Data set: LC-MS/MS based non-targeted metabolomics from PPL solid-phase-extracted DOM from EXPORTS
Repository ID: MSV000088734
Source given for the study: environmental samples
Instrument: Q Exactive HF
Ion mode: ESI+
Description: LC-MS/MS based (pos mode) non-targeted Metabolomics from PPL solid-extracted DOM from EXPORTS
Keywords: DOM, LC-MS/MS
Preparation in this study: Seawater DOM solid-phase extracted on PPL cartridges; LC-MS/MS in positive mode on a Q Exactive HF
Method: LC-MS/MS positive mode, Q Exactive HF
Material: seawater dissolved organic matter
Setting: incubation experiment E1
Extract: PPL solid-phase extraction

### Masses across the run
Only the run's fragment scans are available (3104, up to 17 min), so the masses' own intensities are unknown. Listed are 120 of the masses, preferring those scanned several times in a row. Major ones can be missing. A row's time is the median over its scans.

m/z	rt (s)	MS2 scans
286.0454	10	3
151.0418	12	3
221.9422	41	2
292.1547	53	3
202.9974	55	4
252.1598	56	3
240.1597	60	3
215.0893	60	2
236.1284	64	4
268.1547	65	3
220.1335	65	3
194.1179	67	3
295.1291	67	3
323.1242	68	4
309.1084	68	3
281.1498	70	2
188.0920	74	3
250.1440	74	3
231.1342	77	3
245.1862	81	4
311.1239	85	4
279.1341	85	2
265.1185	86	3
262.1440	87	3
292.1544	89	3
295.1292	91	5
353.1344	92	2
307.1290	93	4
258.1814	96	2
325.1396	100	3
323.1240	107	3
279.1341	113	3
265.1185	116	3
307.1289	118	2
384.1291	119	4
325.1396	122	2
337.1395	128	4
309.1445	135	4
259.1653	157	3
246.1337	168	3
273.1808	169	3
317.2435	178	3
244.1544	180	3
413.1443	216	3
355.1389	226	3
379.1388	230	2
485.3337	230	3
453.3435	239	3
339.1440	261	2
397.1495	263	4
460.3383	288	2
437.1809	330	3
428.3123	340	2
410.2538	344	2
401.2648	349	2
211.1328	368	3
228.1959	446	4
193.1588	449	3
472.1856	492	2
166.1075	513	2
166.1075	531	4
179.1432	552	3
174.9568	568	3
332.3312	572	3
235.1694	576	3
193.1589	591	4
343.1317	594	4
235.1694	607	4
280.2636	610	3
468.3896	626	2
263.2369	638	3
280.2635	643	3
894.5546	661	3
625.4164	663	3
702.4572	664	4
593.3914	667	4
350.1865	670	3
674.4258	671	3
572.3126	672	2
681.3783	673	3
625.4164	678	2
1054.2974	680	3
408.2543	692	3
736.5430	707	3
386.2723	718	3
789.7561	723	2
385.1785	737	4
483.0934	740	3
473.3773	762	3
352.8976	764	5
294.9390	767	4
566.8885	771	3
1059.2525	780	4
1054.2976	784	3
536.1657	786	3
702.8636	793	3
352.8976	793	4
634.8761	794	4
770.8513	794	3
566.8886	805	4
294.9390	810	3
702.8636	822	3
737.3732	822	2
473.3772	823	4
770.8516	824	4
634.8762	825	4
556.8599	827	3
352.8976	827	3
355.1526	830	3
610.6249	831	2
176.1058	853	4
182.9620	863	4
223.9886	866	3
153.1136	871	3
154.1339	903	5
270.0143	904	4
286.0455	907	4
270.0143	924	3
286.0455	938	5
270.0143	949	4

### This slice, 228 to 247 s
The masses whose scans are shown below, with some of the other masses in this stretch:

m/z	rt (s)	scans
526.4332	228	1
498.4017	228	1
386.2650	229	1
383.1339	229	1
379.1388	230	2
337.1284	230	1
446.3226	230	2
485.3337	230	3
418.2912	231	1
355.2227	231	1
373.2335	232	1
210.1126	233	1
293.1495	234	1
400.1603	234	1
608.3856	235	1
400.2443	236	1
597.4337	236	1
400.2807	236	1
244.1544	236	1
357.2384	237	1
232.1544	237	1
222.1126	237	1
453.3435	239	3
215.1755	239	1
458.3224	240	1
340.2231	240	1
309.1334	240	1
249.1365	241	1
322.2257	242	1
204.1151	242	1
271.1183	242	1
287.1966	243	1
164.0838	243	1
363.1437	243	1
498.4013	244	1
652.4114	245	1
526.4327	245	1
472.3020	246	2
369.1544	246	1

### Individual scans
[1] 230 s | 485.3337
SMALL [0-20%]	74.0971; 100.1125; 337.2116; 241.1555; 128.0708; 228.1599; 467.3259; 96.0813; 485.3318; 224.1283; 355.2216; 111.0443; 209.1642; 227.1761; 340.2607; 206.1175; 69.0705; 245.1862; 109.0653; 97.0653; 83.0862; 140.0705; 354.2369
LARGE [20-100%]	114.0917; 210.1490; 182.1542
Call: C24H45N4O6+; most likely C24H44N4O6 as [M+H]+. No structure assigned.
Peak formulas, by exact mass: 485.3318: C24H45N4O6+ precursor | 340.2607: C18H34N3O3+ | 245.1862: C12H25N2O3+ | 241.1555: C12H21N2O3+ | 228.1599: C12H22NO3+ | 227.1761: C12H23N2O2+ | 224.1283: C12H18NO3+ | 210.1490: C12H20NO2+ | 206.1175: C12H16NO2+ | 182.1542: C11H20NO+ | 128.0708: C6H10NO2+ | 114.0917: C6H12NO+ | 111.0443: C6H7O2+ | 109.0653: C7H9O+ | 100.1125: C6H14N+ | 97.0653: C6H9O+ | 96.0813: C6H10N+ | 74.0971: C4H12N+ | 69.0705: C5H9+

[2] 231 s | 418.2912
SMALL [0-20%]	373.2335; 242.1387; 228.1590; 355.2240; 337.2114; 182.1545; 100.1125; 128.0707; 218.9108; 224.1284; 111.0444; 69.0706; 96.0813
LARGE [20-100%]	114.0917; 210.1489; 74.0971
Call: Tentative composition C20H40N3O6+. This ion alone may not settle the call.
Peak formulas, by exact mass: 373.2335: C18H33N2O6+ loss of C2H7N | 355.2240: C18H31N2O5+ | 242.1387: C12H20NO4+ | 210.1489: C12H20NO2+ | 182.1545: C11H20NO+ | 128.0707: C6H10NO2+ | 114.0917: C6H12NO+ | 100.1125: C6H14N+ | 74.0971: C4H12N+

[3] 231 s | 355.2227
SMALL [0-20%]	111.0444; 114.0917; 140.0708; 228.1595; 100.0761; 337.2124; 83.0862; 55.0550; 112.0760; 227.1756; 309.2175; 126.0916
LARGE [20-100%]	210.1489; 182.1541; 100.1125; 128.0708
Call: The ion is C18H31N2O5+.
Peak formulas, by exact mass: 337.2124: C18H29N2O4+ loss of H2O | 228.1595: C12H22NO3+ | 227.1756: C12H23N2O2+ | 210.1489: C12H20NO2+ | 182.1541: C11H20NO+ | 140.0708: C7H10NO2+ | 128.0708: C6H10NO2+ | 114.0917: C6H12NO+ | 112.0760: C6H10NO+ | 111.0444: C6H7O2+ | 100.1125: C6H14N+ | 100.0761: C5H10NO+ | 83.0862: C6H11+ | 55.0550: C4H7+

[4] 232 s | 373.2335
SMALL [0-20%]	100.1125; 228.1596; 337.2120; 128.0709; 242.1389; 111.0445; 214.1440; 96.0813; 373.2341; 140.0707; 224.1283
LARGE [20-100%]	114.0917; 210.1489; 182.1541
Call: The ion is C18H33N2O6+.
Peak formulas, by exact mass: 373.2341: C18H33N2O6+ precursor | 242.1389: C12H20NO4+ | 228.1596: C12H22NO3+ | 214.1440: C11H20NO3+ | 210.1489: C12H20NO2+ | 182.1541: C11H20NO+ | 128.0709: C6H10NO2+ | 114.0917: C6H12NO+ | 111.0445: C6H7O2+ | 100.1125: C6H14N+

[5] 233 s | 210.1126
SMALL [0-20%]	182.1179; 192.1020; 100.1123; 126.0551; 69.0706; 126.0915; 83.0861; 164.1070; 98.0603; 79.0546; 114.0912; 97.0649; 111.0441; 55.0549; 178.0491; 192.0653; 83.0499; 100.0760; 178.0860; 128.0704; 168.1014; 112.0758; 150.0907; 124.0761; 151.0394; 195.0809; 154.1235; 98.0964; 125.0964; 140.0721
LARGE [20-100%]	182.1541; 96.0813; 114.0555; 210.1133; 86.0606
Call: The ion is C11H16NO3+. May be an in-source fragment.
Peak formulas, by exact mass: 210.1133: C11H16NO3+ precursor | 192.1020: C11H14NO2+ loss of H2O | 182.1179: C10H16NO2+ loss of CO | 178.0860: C10H12NO2+ loss of CH4O | 164.1070: C10H14NO+ loss of CH2O2 | 128.0704: C6H10NO2+ loss of C5H6O | 126.0915: C7H12NO+ loss of C4H4O2 | 126.0551: C6H8NO2+ loss of C5H8O | 114.0912: C6H12NO+ loss of C5H4O2 | 114.0555: C5H8NO2+ loss of C6H8O | 112.0758: C6H10NO+ loss of C5H6O2 | 111.0441: C6H7O2+ loss of C5H9NO | 100.0760: C5H10NO+ | 98.0603: C5H8NO+ | 97.0649: C6H9O+ | 96.0813: C6H10N+ | 86.0606: C4H8NO+ | 83.0861: C6H11+ | 83.0499: C5H7O+ | 79.0546: C6H7+ | 69.0706: C5H9+ | 55.0549: C4H7+

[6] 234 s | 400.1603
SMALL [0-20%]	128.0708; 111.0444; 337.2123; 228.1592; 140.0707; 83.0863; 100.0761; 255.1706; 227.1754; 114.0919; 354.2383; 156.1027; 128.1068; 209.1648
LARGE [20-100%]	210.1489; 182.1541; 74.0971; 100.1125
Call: Tentative composition C18H26NO9+.
Peak formulas, by exact mass: 228.1592: C12H22NO3+ | 210.1489: C12H20NO2+ | 182.1541: C11H20NO+ | 111.0444: C6H7O2+ | 83.0863: C6H11+

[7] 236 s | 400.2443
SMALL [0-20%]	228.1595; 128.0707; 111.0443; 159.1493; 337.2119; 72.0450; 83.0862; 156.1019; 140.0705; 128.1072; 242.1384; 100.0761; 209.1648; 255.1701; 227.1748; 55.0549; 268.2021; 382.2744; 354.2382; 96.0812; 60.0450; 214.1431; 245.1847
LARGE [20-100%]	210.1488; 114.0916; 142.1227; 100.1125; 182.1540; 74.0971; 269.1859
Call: The ion is C19H34N3O6+.
Peak formulas, by exact mass: 269.1859: C14H25N2O3+ | 268.2021: C14H26N3O2+ | 255.1701: C13H23N2O3+ | 228.1595: C12H22NO3+ | 210.1488: C12H20NO2+ | 209.1648: C12H21N2O+ | 182.1540: C11H20NO+ | 159.1493: C8H19N2O+ | 156.1019: C8H14NO2+ | 142.1227: C8H16NO+ | 140.0705: C7H10NO2+ | 128.1072: C7H14NO+ | 128.0707: C6H10NO2+ | 114.0916: C6H12NO+ | 111.0443: C6H7O2+ | 100.1125: C6H14N+ | 100.0761: C5H10NO+ | 83.0862: C6H11+ | 74.0971: C4H12N+ | 72.0450: C3H6NO+ | 55.0549: C4H7+

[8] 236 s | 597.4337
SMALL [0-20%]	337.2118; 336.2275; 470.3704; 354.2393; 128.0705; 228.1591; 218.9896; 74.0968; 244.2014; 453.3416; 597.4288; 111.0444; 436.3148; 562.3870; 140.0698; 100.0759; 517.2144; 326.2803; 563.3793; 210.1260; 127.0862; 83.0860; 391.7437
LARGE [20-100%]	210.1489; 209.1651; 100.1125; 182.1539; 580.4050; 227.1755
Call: C30H57N6O6+; most likely C30H56N6O6 as [M+H]+. No structure assigned. Class: Fatty Acyls.
Peak formulas, by exact mass: 597.4288: C30H57N6O6+ precursor | 470.3704: C24H48N5O4+ | 453.3416: C19H45N6O6+ | 436.3148: C19H42N5O6+ | 354.2393: C18H32N3O4+ | 337.2118: C16H27N5O3+• | 326.2803: C18H36N3O2+ | 227.1755: C12H23N2O2+ | 210.1489: C12H20NO2+ | 209.1651: C12H21N2O+ | 182.1539: C11H20NO+ | 128.0705: C6H10NO2+ | 111.0444: C6H7O2+ | 100.1125: C6H14N+ | 100.0759: C5H10NO+ | 74.0968: C4H12N+
Chance of each structure for C30H56N6O6 [M+H]+: NC(=O)CCCCC(=O)NCCCCCCNC(=O)CCCCC(=O)NCCCCCCNC(=O)CCCCC(N)=O (in silico): 14% | not listed: 86%

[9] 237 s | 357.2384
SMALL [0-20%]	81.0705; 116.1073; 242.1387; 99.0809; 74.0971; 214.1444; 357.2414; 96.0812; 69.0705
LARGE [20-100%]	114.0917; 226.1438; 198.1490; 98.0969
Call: C18H33N2O5+; most likely C18H32N2O5 as [M+H]+. No structure assigned.
Peak formulas, by exact mass: 357.2414: C18H33N2O5+ precursor | 242.1387: C12H20NO4+ | 226.1438: C12H20NO3+ | 214.1444: C11H20NO3+ | 198.1490: C11H20NO2+ | 116.1073: C6H14NO+ | 114.0917: C6H12NO+ | 99.0809: C6H11O+ | 98.0969: C6H12N+ | 81.0705: C6H9+ | 74.0971: C4H12N+
Chance of each structure for C18H32N2O5 [M+H]+: O=CCCCCCNC(=O)CCCCC(=O)NCCCCCC(=O)O (in silico): 17% | not listed: 83%

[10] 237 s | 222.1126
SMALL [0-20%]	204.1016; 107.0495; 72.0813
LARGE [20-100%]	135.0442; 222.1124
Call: C12H16NO3+; most likely C12H15NO3 as [M+H]+. No structure assigned.
Peak formulas, by exact mass: 222.1124: C12H16NO3+ precursor | 204.1016: C12H14NO2+ loss of H2O | 135.0442: C8H7O2+ loss of C4H9NO | 107.0495: C7H7O+ | 72.0813: C4H10N+
Chance of each structure for C12H15NO3 [M+H]+: 4-[(2-methylpropanoylamino)methyl]benzoic acid, CC(C)C(=O)NCc1ccc(C(=O)O)cc1: 17% | 4-[(butanoylamino)methyl]benzoic acid, CCCC(=O)NCc1ccc(C(=O)O)cc1: 4% | not listed: 79%

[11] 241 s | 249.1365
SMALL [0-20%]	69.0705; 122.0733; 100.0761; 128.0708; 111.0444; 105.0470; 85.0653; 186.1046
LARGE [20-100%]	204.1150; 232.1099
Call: C11H22ClN2O2+; most likely C11H21ClN2O2 as [M+H]+. No structure assigned. Class: Fatty Acyls.
Peak formulas, by exact mass: 232.1099: C11H19ClNO2+ loss of NH3 | 204.1150: C10H19ClNO+ loss of CH3NO | 128.0708: C6H10NO2+ | 122.0733: C5H13ClN+ | 111.0444: C6H7O2+ | 105.0470: C5H10Cl+ | 100.0761: C5H10NO+ | 85.0653: C5H9O+ | 69.0705: C5H9+
Chance of each structure for C11H21ClN2O2 [M+H]+: NC(=O)CCCCC(=O)NCCCCCCl (in silico): 21% | not listed: 79%

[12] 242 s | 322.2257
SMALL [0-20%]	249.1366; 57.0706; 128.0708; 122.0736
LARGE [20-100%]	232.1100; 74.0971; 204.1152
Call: By mass alone: 74.0971 C4H12N+. Formula candidates: C15H33ClN3O2+, score 0.11. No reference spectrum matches.

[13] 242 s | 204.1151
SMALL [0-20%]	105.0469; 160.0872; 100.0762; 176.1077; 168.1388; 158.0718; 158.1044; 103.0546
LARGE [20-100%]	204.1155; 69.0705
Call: Tentative composition C10H19ClNO+. May be an in-source fragment.
Peak formulas, by exact mass: 204.1155: C10H19ClNO+ precursor | 168.1388: C10H18NO+ loss of HCl | 105.0469: C5H10Cl+ loss of C5H9NO | 100.0762: C5H10NO+ | 69.0705: C5H9+

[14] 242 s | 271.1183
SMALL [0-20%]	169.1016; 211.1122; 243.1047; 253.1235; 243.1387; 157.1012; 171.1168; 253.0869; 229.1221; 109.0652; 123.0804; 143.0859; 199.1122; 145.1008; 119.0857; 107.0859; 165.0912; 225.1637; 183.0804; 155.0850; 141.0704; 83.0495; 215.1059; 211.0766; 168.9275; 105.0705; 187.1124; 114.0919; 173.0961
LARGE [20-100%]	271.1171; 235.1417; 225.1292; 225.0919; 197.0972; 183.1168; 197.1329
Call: Appears at about the same time as scan 11, and together they fit one molecule, C11H21ClN2O2, as [M+H]+ there and [M+Na]+ here. From this scan alone: Losses from the precursor: HCl to 235.1417, C6H10O5 to 109.0652. By mass alone: 123.0804 C8H11O+, 119.0857 C9H11+, 114.0919 C6H12NO+, 109.0652 C7H9O+, 107.0859 C8H11+, 105.0705 C8H9+, 83.0495 C5H7O+. No confident formula. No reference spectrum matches.

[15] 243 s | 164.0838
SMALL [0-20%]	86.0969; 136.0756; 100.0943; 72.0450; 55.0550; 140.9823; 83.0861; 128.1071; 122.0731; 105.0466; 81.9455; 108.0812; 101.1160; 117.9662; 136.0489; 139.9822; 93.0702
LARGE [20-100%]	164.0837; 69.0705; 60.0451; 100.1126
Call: C7H15ClNO+; most likely C7H14ClNO as [M+H]+. No structure assigned.
Peak formulas, by exact mass: 164.0837: C7H15ClNO+ precursor | 128.1071: C7H14NO+ loss of HCl | 122.0731: C5H13ClN+ loss of C2H2O | 105.0466: C5H10Cl+ loss of C2H5NO | 100.1126: C6H14N+ loss of CHClO | 86.0969: C5H12N+ loss of C2H3ClO | 83.0861: C6H11+ loss of CH4ClNO | 72.0450: C3H6NO+ loss of C4H9Cl | 69.0705: C5H9+ loss of C2H6ClNO | 60.0451: C2H6NO+ | 55.0550: C4H7+
Chance of each structure for C7H14ClNO [M+H]+: N-(5-chloropentyl)acetamide, CC(=O)NCCCCCCl: 47% | not listed: 53%

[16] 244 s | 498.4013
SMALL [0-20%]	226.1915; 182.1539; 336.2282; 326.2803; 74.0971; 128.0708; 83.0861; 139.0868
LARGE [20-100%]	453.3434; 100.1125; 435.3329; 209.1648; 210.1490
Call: By mass alone: 100.1125 C6H14N+, 74.0971 C4H12N+. No confident formula. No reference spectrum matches.

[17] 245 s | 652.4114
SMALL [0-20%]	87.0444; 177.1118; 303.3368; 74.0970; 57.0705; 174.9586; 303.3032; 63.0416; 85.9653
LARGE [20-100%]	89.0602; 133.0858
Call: Likely HO-PEG14-OH, OCCOCCOCCOCCOCCOCCOCCOCCOCCOCCOCCOCCOCCOCCO (C28H58O15, [M+NH4]+). Class: Organooxygen compounds.
Peak formulas, by exact mass: 177.1118: C8H17O4+ from *CCOCCOCCOCCO | 133.0858: C6H13O3+ from *CCOCCOCCO | 89.0602: C4H9O2+ from *CCOCCO | 87.0444: C4H7O2+ | 57.0705: C4H9+
Chance of each structure for C28H58O15 [M+NH4]+: HO-PEG14-OH, OCCOCCOCCOCCOCCOCCOCCOCCOCCOCCOCCOCCOCCOCCO: 84% | not listed: 16%

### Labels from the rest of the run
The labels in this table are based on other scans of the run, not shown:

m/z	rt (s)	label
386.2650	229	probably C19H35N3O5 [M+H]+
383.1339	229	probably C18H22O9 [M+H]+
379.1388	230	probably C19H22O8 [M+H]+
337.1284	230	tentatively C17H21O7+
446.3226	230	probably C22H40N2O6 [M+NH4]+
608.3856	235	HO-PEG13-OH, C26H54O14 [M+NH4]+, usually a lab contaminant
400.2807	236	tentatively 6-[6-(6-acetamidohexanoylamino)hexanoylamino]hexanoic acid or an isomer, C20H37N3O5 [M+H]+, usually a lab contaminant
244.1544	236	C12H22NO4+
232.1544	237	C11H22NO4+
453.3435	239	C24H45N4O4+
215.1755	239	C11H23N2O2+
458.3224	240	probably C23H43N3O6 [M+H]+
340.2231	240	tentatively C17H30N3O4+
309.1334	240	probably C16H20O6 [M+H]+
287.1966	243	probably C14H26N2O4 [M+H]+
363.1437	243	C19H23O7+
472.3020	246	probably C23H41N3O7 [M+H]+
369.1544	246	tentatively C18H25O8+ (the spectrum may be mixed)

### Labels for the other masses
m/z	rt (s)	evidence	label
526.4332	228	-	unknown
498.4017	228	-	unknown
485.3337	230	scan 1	probably C24H44N4O6 [M+H]+
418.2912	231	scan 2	tentatively C20H40N3O6+
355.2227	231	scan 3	C18H31N2O5+
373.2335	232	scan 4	C18H33N2O6+
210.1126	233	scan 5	C11H16NO3+
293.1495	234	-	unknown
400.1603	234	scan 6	tentatively C18H26NO9+
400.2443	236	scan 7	C19H34N3O6+
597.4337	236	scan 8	probably C30H56N6O6 [M+H]+
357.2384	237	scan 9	probably C18H32N2O5 [M+H]+
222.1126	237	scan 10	probably C12H15NO3 [M+H]+
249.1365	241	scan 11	probably C11H21ClN2O2 [M+H]+
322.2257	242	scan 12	unknown
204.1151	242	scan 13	tentatively C10H19ClNO+
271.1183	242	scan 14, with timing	probably [M+Na]+ of the molecule that gives 249.1365 (C11H21ClN2O2)
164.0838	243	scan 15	probably C7H14ClNO [M+H]+
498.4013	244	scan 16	unknown
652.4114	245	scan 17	likely HO-PEG14-OH, C28H58O15 [M+NH4]+, usually a lab contaminant
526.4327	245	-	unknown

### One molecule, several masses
- At 241 s, 2 masses probably come from one molecule, C11H21ClN2O2: 249.1365 [M+H]+ and 271.1183 [M+Na]+.